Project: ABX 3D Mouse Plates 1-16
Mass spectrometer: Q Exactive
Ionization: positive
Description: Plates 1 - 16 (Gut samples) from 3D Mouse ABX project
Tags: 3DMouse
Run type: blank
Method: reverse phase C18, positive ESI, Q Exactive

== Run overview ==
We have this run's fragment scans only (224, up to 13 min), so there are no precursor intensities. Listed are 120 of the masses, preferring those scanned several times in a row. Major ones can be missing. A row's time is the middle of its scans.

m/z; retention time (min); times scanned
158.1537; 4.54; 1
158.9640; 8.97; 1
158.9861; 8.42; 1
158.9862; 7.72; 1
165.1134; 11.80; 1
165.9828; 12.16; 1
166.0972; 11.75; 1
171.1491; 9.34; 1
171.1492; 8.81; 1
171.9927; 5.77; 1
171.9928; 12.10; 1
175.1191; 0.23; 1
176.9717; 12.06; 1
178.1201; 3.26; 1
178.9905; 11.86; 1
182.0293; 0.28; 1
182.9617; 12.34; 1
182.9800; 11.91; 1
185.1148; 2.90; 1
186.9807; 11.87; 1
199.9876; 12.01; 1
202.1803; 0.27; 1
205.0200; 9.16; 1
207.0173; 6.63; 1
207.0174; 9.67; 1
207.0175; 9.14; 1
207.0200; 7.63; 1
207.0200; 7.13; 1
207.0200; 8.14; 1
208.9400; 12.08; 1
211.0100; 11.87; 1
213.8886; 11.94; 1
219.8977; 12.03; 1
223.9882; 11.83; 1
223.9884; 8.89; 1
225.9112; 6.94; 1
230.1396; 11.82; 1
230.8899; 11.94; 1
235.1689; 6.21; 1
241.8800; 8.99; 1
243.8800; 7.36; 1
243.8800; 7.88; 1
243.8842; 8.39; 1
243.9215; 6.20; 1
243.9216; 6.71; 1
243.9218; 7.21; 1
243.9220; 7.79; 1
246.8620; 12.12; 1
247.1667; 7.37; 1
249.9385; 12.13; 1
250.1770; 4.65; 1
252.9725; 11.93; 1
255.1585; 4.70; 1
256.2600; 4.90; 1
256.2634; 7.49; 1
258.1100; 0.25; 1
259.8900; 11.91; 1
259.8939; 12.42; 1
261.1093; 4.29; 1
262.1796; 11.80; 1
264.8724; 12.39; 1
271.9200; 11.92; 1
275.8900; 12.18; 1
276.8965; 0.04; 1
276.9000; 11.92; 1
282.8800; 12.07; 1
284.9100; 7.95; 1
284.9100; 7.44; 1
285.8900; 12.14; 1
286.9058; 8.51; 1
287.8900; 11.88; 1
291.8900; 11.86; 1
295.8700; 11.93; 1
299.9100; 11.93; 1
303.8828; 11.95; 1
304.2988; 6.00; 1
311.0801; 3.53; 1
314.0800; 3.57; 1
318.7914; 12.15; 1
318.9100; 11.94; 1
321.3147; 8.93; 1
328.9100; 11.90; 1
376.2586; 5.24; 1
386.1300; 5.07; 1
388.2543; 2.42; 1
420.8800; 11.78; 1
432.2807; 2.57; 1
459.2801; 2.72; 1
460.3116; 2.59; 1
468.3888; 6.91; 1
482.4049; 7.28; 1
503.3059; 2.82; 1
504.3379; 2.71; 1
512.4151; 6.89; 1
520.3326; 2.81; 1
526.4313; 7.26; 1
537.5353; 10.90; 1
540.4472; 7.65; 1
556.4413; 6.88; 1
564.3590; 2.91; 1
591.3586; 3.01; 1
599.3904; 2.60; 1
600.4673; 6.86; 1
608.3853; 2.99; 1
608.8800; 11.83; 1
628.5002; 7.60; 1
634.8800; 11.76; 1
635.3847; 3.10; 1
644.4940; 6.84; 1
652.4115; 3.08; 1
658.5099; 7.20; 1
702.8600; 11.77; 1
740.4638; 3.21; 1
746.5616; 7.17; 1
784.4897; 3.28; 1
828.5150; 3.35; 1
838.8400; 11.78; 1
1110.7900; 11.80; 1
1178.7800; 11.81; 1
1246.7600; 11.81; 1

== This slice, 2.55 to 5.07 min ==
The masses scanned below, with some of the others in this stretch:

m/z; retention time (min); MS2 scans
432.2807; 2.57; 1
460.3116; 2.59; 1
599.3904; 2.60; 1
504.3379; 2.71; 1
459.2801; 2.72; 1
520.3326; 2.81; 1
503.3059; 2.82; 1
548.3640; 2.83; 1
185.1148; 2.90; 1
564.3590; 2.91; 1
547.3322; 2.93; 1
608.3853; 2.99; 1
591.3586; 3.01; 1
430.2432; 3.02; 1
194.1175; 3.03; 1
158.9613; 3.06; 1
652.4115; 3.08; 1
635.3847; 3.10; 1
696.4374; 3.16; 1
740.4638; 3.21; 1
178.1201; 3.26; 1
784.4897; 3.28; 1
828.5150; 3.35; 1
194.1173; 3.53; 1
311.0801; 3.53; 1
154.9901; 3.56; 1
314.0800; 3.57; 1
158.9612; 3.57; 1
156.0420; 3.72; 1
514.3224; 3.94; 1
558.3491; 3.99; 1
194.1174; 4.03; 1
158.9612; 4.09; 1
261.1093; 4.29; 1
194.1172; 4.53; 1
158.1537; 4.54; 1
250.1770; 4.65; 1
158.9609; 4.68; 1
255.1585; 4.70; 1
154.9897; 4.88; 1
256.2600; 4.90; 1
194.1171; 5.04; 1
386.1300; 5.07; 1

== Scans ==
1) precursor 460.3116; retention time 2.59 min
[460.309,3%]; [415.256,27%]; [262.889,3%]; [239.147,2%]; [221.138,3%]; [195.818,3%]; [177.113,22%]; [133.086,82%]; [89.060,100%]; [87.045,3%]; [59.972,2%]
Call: Tentatively PEG-10EO, CCOCCOCCOCCOCCOCCOCCOCCOCCOCCO (C20H42O10, [M+NH4]+). Confidence 0.54. Likely class: Organooxygen compounds.
Possible structures for C20H42O10 [M+NH4]+ (probability): PEG-10EO, CCOCCOCCOCCOCCOCCOCCOCCOCCOCCO: 0.54; other: 0.46

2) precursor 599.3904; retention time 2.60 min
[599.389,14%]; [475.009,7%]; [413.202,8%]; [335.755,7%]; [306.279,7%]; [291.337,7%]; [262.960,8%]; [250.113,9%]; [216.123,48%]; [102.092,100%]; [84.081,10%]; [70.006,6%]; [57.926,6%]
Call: Tentative composition C27H51N8O7+. This scan alone may not settle the call. Confidence 0.62.

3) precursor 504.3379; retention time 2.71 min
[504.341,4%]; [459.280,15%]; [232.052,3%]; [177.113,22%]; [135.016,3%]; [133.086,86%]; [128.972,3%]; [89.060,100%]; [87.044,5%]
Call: Peaks explained: 133.086 C6H13O3+, 89.060 C4H9O2+. Tentatively CCOCCOCCOCCOCCOCCOCCOCCOCCOCCOCCO (C22H46O11, [M+NH4]+). Confidence 0.64. Likely class: Organooxygen compounds.
Possible structures for C22H46O11 [M+NH4]+ (probability): CCOCCOCCOCCOCCOCCOCCOCCOCCOCCOCCO: 0.64; OCCOCCOCCOCCOCCCCOCCOCCOCCOCCOCCO: 0.03; other: 0.33

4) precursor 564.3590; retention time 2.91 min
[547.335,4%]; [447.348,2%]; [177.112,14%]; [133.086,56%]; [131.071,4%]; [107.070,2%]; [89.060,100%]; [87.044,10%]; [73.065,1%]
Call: dodecaethylene glycol, C24H50O13, [M+NH4]+, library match (level 2). SMILES C(COCCOCCOCCOCCOCCOCCO)OCCOCCOCCOCCOCCO. Compound class: Organic oxygen compounds / Organooxygen compounds.

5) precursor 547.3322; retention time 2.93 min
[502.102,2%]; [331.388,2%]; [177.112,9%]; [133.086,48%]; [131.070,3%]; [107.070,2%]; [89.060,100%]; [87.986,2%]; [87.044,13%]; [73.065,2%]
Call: Elutes with scan 4, and the two masses fit one molecule, C24H50O13, as [M+NH4]+ there and [M+H]+ here. Fragment formulas: 133.086 C6H13O3+, 89.060 C4H9O2+, 87.044 C4H7O2+. Tentatively dodecaethylene glycol, OCCOCCOCCOCCOCCOCCOCCOCCOCCOCCOCCOCCO (C24H50O13, [M+H]+). Confidence 0.62. Likely class: Organooxygen compounds.
Possible structures for C24H50O13 [M+H]+ (probability): dodecaethylene glycol, OCCOCCOCCOCCOCCOCCOCCOCCOCCOCCOCCOCCO: 0.62; other: 0.38

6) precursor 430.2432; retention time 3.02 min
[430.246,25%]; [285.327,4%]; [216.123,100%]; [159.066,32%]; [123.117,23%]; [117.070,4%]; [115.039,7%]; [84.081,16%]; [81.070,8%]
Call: Peaks explained: 216.123 C10H18NO4+, 159.066 C7H11O4+, 123.117 C9H15+, 115.039 C5H7O3+, 84.081 C5H10N+, 81.070 C6H9+. Likely COC(=O)CCC(=O)OCCN1C(C)(C)CC(OC(=O)CCC(=O)OC)CC1(C)C (C21H35NO8, [M+H]+). Confidence 0.76. Likely class: Carboxylic acids and derivatives.
Possible structures for C21H35NO8 [M+H]+ (probability): COC(=O)CCC(=O)OCCN1C(C)(C)CC(OC(=O)CCC(=O)OC)CC1(C)C: 0.76; other: 0.24

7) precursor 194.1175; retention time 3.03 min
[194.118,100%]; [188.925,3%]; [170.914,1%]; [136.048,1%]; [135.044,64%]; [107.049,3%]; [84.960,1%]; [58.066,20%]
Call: Fragments: 135.044 C8H7O2+, 107.049 C7H7O+, 58.066 C3H8N+. Tentatively (4-carboxyphenyl)methyl-trimethylazanium, C[N+](C)(C)Cc1ccc(C(=O)O)cc1 (C11H16NO2, [M]+). Confidence 0.58.
Possible structures for C11H16NO2 [M]+ (probability): (4-carboxyphenyl)methyl-trimethylazanium, C[N+](C)(C)Cc1ccc(C(=O)O)cc1: 0.58; (3-carboxyphenyl)methyl-trimethylazanium, C[N+](C)(C)Cc1cccc(C(=O)O)c1: 0.06; other: 0.36

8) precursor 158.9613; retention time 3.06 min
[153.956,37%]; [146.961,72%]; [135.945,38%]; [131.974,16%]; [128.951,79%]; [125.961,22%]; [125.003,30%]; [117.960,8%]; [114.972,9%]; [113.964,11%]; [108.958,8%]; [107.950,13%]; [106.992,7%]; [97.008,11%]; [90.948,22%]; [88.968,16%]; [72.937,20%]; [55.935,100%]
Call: Reads as salt cluster ion. Confidence 0.80.

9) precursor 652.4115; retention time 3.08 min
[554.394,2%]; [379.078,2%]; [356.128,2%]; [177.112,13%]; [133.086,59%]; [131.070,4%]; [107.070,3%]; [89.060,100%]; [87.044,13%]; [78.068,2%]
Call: Likely HO-PEG14-OH, OCCOCCOCCOCCOCCOCCOCCOCCOCCOCCOCCOCCOCCOCCO (C28H58O15, [M+NH4]+). Confidence 0.86. Likely class: Organooxygen compounds.
Possible structures for C28H58O15 [M+NH4]+ (probability): HO-PEG14-OH, OCCOCCOCCOCCOCCOCCOCCOCCOCCOCCOCCOCCOCCOCCO: 0.86; other: 0.14

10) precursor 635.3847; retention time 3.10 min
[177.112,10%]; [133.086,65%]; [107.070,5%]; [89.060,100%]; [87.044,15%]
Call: Elutes with scan 9, and together they fit one molecule, C28H58O15, as [M+NH4]+ there and [M+H]+ here. Peaks explained: 133.086 C6H13O3+, 89.060 C4H9O2+. Likely HO-PEG14-OH, OCCOCCOCCOCCOCCOCCOCCOCCOCCOCCOCCOCCOCCOCCO (C28H58O15, [M+H]+). Confidence 0.83. Likely class: Organooxygen compounds.
Possible structures for C28H58O15 [M+H]+ (probability): HO-PEG14-OH, OCCOCCOCCOCCOCCOCCOCCOCCOCCOCCOCCOCCOCCOCCO: 0.83; other: 0.17

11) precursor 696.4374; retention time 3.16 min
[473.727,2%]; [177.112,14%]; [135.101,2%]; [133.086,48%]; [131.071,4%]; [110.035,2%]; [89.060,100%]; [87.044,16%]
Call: Likely HO-PEG15-OH, OCCOCCOCCOCCOCCOCCOCCOCCOCCOCCOCCOCCOCCOCCOCCO (C30H62O16, [M+NH4]+). Confidence 0.89. Likely class: Organooxygen compounds.
Possible structures for C30H62O16 [M+NH4]+ (probability): HO-PEG15-OH, OCCOCCOCCOCCOCCOCCOCCOCCOCCOCCOCCOCCOCCOCCOCCO: 0.89; other: 0.11

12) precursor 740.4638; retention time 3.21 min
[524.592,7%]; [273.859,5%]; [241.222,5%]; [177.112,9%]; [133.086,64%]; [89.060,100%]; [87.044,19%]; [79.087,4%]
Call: Assigned ions: 133.086 C6H13O3+, 89.060 C4H9O2+. Likely HO-PEG16-OH, OCCOCCOCCOCCOCCOCCOCCOCCOCCOCCOCCOCCOCCOCCOCCOCCO (C32H66O17, [M+NH4]+). Confidence 0.83. Likely class: Organooxygen compounds.
Possible structures for C32H66O17 [M+NH4]+ (probability): HO-PEG16-OH, OCCOCCOCCOCCOCCOCCOCCOCCOCCOCCOCCOCCOCCOCCOCCOCCO: 0.83; other: 0.17

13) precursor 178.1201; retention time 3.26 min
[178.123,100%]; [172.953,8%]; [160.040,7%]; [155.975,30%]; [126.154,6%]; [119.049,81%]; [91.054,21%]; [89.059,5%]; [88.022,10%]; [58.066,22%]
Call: Likely formula C11H15NO ([M+H]+, ion C11H16NO+). Confidence 0.88.

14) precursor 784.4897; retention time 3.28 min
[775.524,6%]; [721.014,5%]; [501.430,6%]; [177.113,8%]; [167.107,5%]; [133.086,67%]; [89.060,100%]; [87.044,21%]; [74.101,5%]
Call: Likely HO-PEG17-OH, OCCOCCOCCOCCOCCOCCOCCOCCOCCOCCOCCOCCOCCOCCOCCOCCOCCO (C34H70O18, [M+NH4]+). Confidence 0.86. Likely class: Organooxygen compounds.
Possible structures for C34H70O18 [M+NH4]+ (probability): HO-PEG17-OH, OCCOCCOCCOCCOCCOCCOCCOCCOCCOCCOCCOCCOCCOCCOCCOCCOCCO: 0.86; other: 0.14

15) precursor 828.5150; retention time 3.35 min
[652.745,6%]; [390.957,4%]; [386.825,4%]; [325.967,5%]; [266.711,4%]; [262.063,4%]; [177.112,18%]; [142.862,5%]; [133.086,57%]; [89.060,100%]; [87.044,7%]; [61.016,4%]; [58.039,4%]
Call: Tentatively OCCOCCOCCOCCOCCOCCOCCOCCOCCOCCOCCOCCOCCOCCOCCOCCOCCOCCO (C36H74O19, [M+NH4]+). Confidence 0.68. Likely class: Organooxygen compounds.
Possible structures for C36H74O19 [M+NH4]+ (probability): OCCOCCOCCOCCOCCOCCOCCOCCOCCOCCOCCOCCOCCOCCOCCOCCOCCOCCO: 0.68; other: 0.32

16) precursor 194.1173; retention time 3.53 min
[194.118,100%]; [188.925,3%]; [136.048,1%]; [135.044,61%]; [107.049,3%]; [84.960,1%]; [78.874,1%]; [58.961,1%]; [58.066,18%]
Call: Tentatively (4-carboxyphenyl)methyl-trimethylazanium, C[N+](C)(C)Cc1ccc(C(=O)O)cc1 (C11H16NO2, [M]+). Confidence 0.58.
Possible structures for C11H16NO2 [M]+ (probability): (4-carboxyphenyl)methyl-trimethylazanium, C[N+](C)(C)Cc1ccc(C(=O)O)cc1: 0.58; (3-carboxyphenyl)methyl-trimethylazanium, C[N+](C)(C)Cc1cccc(C(=O)O)c1: 0.06; other: 0.36

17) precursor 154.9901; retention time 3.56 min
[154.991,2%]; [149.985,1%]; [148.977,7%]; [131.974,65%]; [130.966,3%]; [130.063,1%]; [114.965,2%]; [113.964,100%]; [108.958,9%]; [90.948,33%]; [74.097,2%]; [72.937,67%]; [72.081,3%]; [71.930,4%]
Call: Reads as inorganic or metal-containing ion. Confidence 0.80.

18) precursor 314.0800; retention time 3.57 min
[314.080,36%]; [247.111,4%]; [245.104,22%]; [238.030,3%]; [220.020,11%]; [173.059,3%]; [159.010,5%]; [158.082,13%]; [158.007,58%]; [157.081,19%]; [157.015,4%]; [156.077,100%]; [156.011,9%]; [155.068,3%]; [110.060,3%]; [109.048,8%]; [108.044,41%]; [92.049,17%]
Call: Unassigned.

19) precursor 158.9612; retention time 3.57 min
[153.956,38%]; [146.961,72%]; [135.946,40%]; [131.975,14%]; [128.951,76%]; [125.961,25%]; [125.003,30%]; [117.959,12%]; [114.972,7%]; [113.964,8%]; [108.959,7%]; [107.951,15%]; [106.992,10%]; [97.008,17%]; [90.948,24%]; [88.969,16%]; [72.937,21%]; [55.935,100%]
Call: Reads as inorganic or metal-containing ion. Confidence 0.80.

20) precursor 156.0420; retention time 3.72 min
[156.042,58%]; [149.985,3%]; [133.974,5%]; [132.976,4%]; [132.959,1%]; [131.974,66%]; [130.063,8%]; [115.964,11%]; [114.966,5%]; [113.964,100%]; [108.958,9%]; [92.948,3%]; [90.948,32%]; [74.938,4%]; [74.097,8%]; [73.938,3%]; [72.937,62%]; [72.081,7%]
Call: No confident match or formula.

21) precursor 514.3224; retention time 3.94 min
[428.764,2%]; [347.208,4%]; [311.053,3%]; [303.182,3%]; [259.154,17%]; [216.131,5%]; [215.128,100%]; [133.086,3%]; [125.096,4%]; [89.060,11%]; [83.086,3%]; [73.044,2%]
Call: Likely formula C23H44O11 ([M+NH4]+, ion C23H48NO11+). Confidence 0.87.
Possible structures for C23H44O11 [M+NH4]+ (probability): O=C(O)CCCCCCCC(=O)OCCOCCOCCOCCOCCOCCOCCO (in silico): 0.15; O=C(CCCCCCCC(=O)OCCOCCOCCOCCO)OCCOCCOCCO (in silico): 0.07; other: 0.78

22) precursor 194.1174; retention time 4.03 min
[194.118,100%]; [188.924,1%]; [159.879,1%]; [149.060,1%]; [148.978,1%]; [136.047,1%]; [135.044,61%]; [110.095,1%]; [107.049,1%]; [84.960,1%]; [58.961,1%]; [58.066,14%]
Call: Tentatively (4-carboxyphenyl)methyl-trimethylazanium, C[N+](C)(C)Cc1ccc(C(=O)O)cc1 (C11H16NO2, [M]+). Confidence 0.58.
Possible structures for C11H16NO2 [M]+ (probability): (4-carboxyphenyl)methyl-trimethylazanium, C[N+](C)(C)Cc1ccc(C(=O)O)cc1: 0.58; (3-carboxyphenyl)methyl-trimethylazanium, C[N+](C)(C)Cc1cccc(C(=O)O)c1: 0.06; other: 0.36

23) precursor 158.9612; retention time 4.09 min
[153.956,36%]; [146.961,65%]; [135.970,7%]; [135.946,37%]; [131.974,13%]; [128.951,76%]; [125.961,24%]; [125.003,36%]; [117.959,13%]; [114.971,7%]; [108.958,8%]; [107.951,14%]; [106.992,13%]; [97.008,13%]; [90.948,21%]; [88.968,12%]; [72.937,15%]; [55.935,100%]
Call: Reads as inorganic or metal-containing ion. Confidence 0.80.

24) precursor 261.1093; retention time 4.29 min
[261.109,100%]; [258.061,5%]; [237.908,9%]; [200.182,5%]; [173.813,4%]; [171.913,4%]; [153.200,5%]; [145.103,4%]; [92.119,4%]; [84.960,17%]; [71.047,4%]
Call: Tentative composition C13H18NaO4+. This scan alone may not settle the call.

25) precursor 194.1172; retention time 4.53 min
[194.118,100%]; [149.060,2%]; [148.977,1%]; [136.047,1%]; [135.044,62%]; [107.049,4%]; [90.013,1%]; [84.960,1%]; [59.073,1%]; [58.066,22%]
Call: Peaks explained: 135.044 C8H7O2+, 107.049 C7H7O+, 58.066 C3H8N+. Tentatively (4-carboxyphenyl)methyl-trimethylazanium, C[N+](C)(C)Cc1ccc(C(=O)O)cc1 (C11H16NO2, [M]+). Confidence 0.58.
Possible structures for C11H16NO2 [M]+ (probability): (4-carboxyphenyl)methyl-trimethylazanium, C[N+](C)(C)Cc1ccc(C(=O)O)cc1: 0.58; (3-carboxyphenyl)methyl-trimethylazanium, C[N+](C)(C)Cc1cccc(C(=O)O)c1: 0.06; other: 0.36

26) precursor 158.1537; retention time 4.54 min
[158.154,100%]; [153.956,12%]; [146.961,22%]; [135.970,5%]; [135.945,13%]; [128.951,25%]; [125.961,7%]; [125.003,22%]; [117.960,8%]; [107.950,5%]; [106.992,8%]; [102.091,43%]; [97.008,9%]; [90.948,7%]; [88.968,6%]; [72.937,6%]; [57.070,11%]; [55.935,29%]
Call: Likely formula C9H19NO ([M+H]+, ion C9H20NO+).

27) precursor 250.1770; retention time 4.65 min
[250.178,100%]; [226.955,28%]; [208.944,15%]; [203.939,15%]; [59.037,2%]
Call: Reads as inorganic or metal-containing ion. Confidence 0.80.

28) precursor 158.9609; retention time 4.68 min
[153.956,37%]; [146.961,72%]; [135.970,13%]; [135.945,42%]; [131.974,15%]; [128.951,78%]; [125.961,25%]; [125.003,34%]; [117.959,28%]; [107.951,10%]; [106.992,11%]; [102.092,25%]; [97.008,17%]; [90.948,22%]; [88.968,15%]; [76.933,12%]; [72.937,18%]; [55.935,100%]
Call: Reads as inorganic or metal-containing ion. Confidence 0.80.

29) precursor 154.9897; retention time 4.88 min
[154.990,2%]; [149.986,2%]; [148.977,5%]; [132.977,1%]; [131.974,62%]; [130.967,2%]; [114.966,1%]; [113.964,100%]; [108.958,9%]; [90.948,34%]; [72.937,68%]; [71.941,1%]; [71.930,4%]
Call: Reads as inorganic or metal-containing ion. Confidence 0.80.

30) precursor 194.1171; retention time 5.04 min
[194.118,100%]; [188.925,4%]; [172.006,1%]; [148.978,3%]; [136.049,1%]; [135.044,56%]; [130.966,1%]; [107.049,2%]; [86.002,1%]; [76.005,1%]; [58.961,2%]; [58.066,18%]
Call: Tentatively (4-carboxyphenyl)methyl-trimethylazanium, C[N+](C)(C)Cc1ccc(C(=O)O)cc1 (C11H16NO2, [M]+). Confidence 0.57.
Possible structures for C11H16NO2 [M]+ (probability): (4-carboxyphenyl)methyl-trimethylazanium, C[N+](C)(C)Cc1ccc(C(=O)O)cc1: 0.57; (3-carboxyphenyl)methyl-trimethylazanium, C[N+](C)(C)Cc1cccc(C(=O)O)c1: 0.06; other: 0.37

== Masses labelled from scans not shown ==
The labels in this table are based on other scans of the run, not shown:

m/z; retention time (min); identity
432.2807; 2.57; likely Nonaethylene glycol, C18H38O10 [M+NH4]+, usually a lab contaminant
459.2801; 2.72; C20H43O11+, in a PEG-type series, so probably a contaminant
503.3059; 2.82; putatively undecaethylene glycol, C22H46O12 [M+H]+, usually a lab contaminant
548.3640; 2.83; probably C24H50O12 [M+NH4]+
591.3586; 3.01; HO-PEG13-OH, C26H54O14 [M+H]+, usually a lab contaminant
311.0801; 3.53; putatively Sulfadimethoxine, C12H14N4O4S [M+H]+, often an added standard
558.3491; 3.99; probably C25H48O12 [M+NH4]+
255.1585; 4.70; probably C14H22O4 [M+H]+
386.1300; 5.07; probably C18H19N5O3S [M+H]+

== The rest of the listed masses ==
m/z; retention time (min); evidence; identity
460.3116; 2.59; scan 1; tentatively PEG-10EO, C20H42O10 [M+NH4]+, usually a lab contaminant
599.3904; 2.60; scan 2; tentatively C27H51N8O7+
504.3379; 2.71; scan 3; tentatively CCOCCOCCOCCOCCOCCOCCOCCOCCOCCOCCO, C22H46O11 [M+NH4]+, usually a lab contaminant
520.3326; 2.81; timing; probably [M+NH4]+ of the molecule that gives 503.3059 (putatively undecaethylene glycol), usually a lab contaminant
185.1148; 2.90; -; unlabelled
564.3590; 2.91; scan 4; putatively dodecaethylene glycol, C24H50O13 [M+NH4]+, usually a lab contaminant
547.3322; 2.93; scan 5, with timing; probably [M+H]+ of the molecule that gives 564.3590 (putatively dodecaethylene glycol), usually a lab contaminant
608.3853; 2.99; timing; probably [M+NH4]+ of the molecule that gives 591.3586 (HO-PEG13-OH), usually a lab contaminant
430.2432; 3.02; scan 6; likely COC(=O)CCC(=O)OCCN1C(C)(C)CC(OC(=O)CCC(=O)OC)CC1(C)C, C21H35NO8 [M+H]+, usually a lab contaminant
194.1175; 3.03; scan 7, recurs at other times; tentatively (4-carboxyphenyl)methyl-trimethylazanium, C11H16NO2 [M]+, usually a lab contaminant (perhaps background, or a peak's tail)
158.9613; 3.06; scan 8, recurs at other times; probably a salt cluster ion (perhaps background, or a peak's tail)
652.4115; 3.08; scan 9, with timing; probably [M+NH4]+ of the molecule that gives 635.3847 (likely HO-PEG14-OH), usually a lab contaminant
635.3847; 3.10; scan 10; likely HO-PEG14-OH, C28H58O15 [M+H]+, usually a lab contaminant
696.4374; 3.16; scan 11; likely HO-PEG15-OH, C30H62O16 [M+NH4]+, usually a lab contaminant
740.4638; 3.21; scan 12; likely HO-PEG16-OH, C32H66O17 [M+NH4]+, usually a lab contaminant
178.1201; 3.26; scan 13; probably C11H15NO [M+H]+
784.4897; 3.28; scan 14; likely HO-PEG17-OH, C34H70O18 [M+NH4]+, usually a lab contaminant
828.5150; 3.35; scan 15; tentatively OCCOCCOCCOCCOCCOCCOCCOCCOCCOCCOCCOCCOCCOCCOCCOCCOCCOCCO, C36H74O19 [M+NH4]+, usually a lab contaminant
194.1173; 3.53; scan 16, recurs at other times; tentatively (4-carboxyphenyl)methyl-trimethylazanium, C11H16NO2 [M]+, usually a lab contaminant (perhaps background, or a peak's tail)
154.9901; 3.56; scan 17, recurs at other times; probably an inorganic or metal-containing ion (perhaps background, or a peak's tail)
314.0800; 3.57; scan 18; unlabelled
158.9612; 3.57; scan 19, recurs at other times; probably an inorganic or metal-containing ion (perhaps background, or a peak's tail)
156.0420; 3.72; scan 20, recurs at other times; unlabelled (perhaps background, or a peak's tail)
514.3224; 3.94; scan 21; probably C23H44O11 [M+NH4]+
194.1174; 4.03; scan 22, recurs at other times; tentatively (4-carboxyphenyl)methyl-trimethylazanium, C11H16NO2 [M]+, usually a lab contaminant (perhaps background, or a peak's tail)
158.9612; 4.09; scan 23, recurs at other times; probably an inorganic or metal-containing ion (perhaps background, or a peak's tail)
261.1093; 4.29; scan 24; tentatively C13H18NaO4+
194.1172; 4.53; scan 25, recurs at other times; tentatively (4-carboxyphenyl)methyl-trimethylazanium, C11H16NO2 [M]+, usually a lab contaminant (perhaps background, or a peak's tail)
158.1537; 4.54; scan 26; probably C9H19NO [M+H]+
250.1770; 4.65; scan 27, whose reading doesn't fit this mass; unlabelled
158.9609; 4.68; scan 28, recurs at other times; probably an inorganic or metal-containing ion (perhaps background, or a peak's tail)
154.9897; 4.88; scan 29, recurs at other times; probably an inorganic or metal-containing ion (perhaps background, or a peak's tail)
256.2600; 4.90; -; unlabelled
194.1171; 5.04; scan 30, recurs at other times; tentatively (4-carboxyphenyl)methyl-trimethylazanium, C11H16NO2 [M]+, usually a lab contaminant (perhaps background, or a peak's tail)

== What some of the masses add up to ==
- At 2.82 min, 2 masses probably come from one molecule, putatively undecaethylene glycol (C22H46O12), usually a lab contaminant: 503.3059 [M+H]+ and 520.3326 [M+NH4]+.
- At 2.91 min, 2 masses probably come from one molecule, putatively dodecaethylene glycol (C24H50O13), usually a lab contaminant: 564.3590 [M+NH4]+ and 547.3322 [M+H]+.
- At 3.01 min, 2 masses probably come from one molecule, HO-PEG13-OH (C26H54O14), usually a lab contaminant: 591.3586 [M+H]+ and 608.3853 [M+NH4]+.
- At 3.10 min, 2 masses probably come from one molecule, likely HO-PEG14-OH (C28H58O15), usually a lab contaminant: 635.3847 [M+H]+ and 652.4115 [M+NH4]+.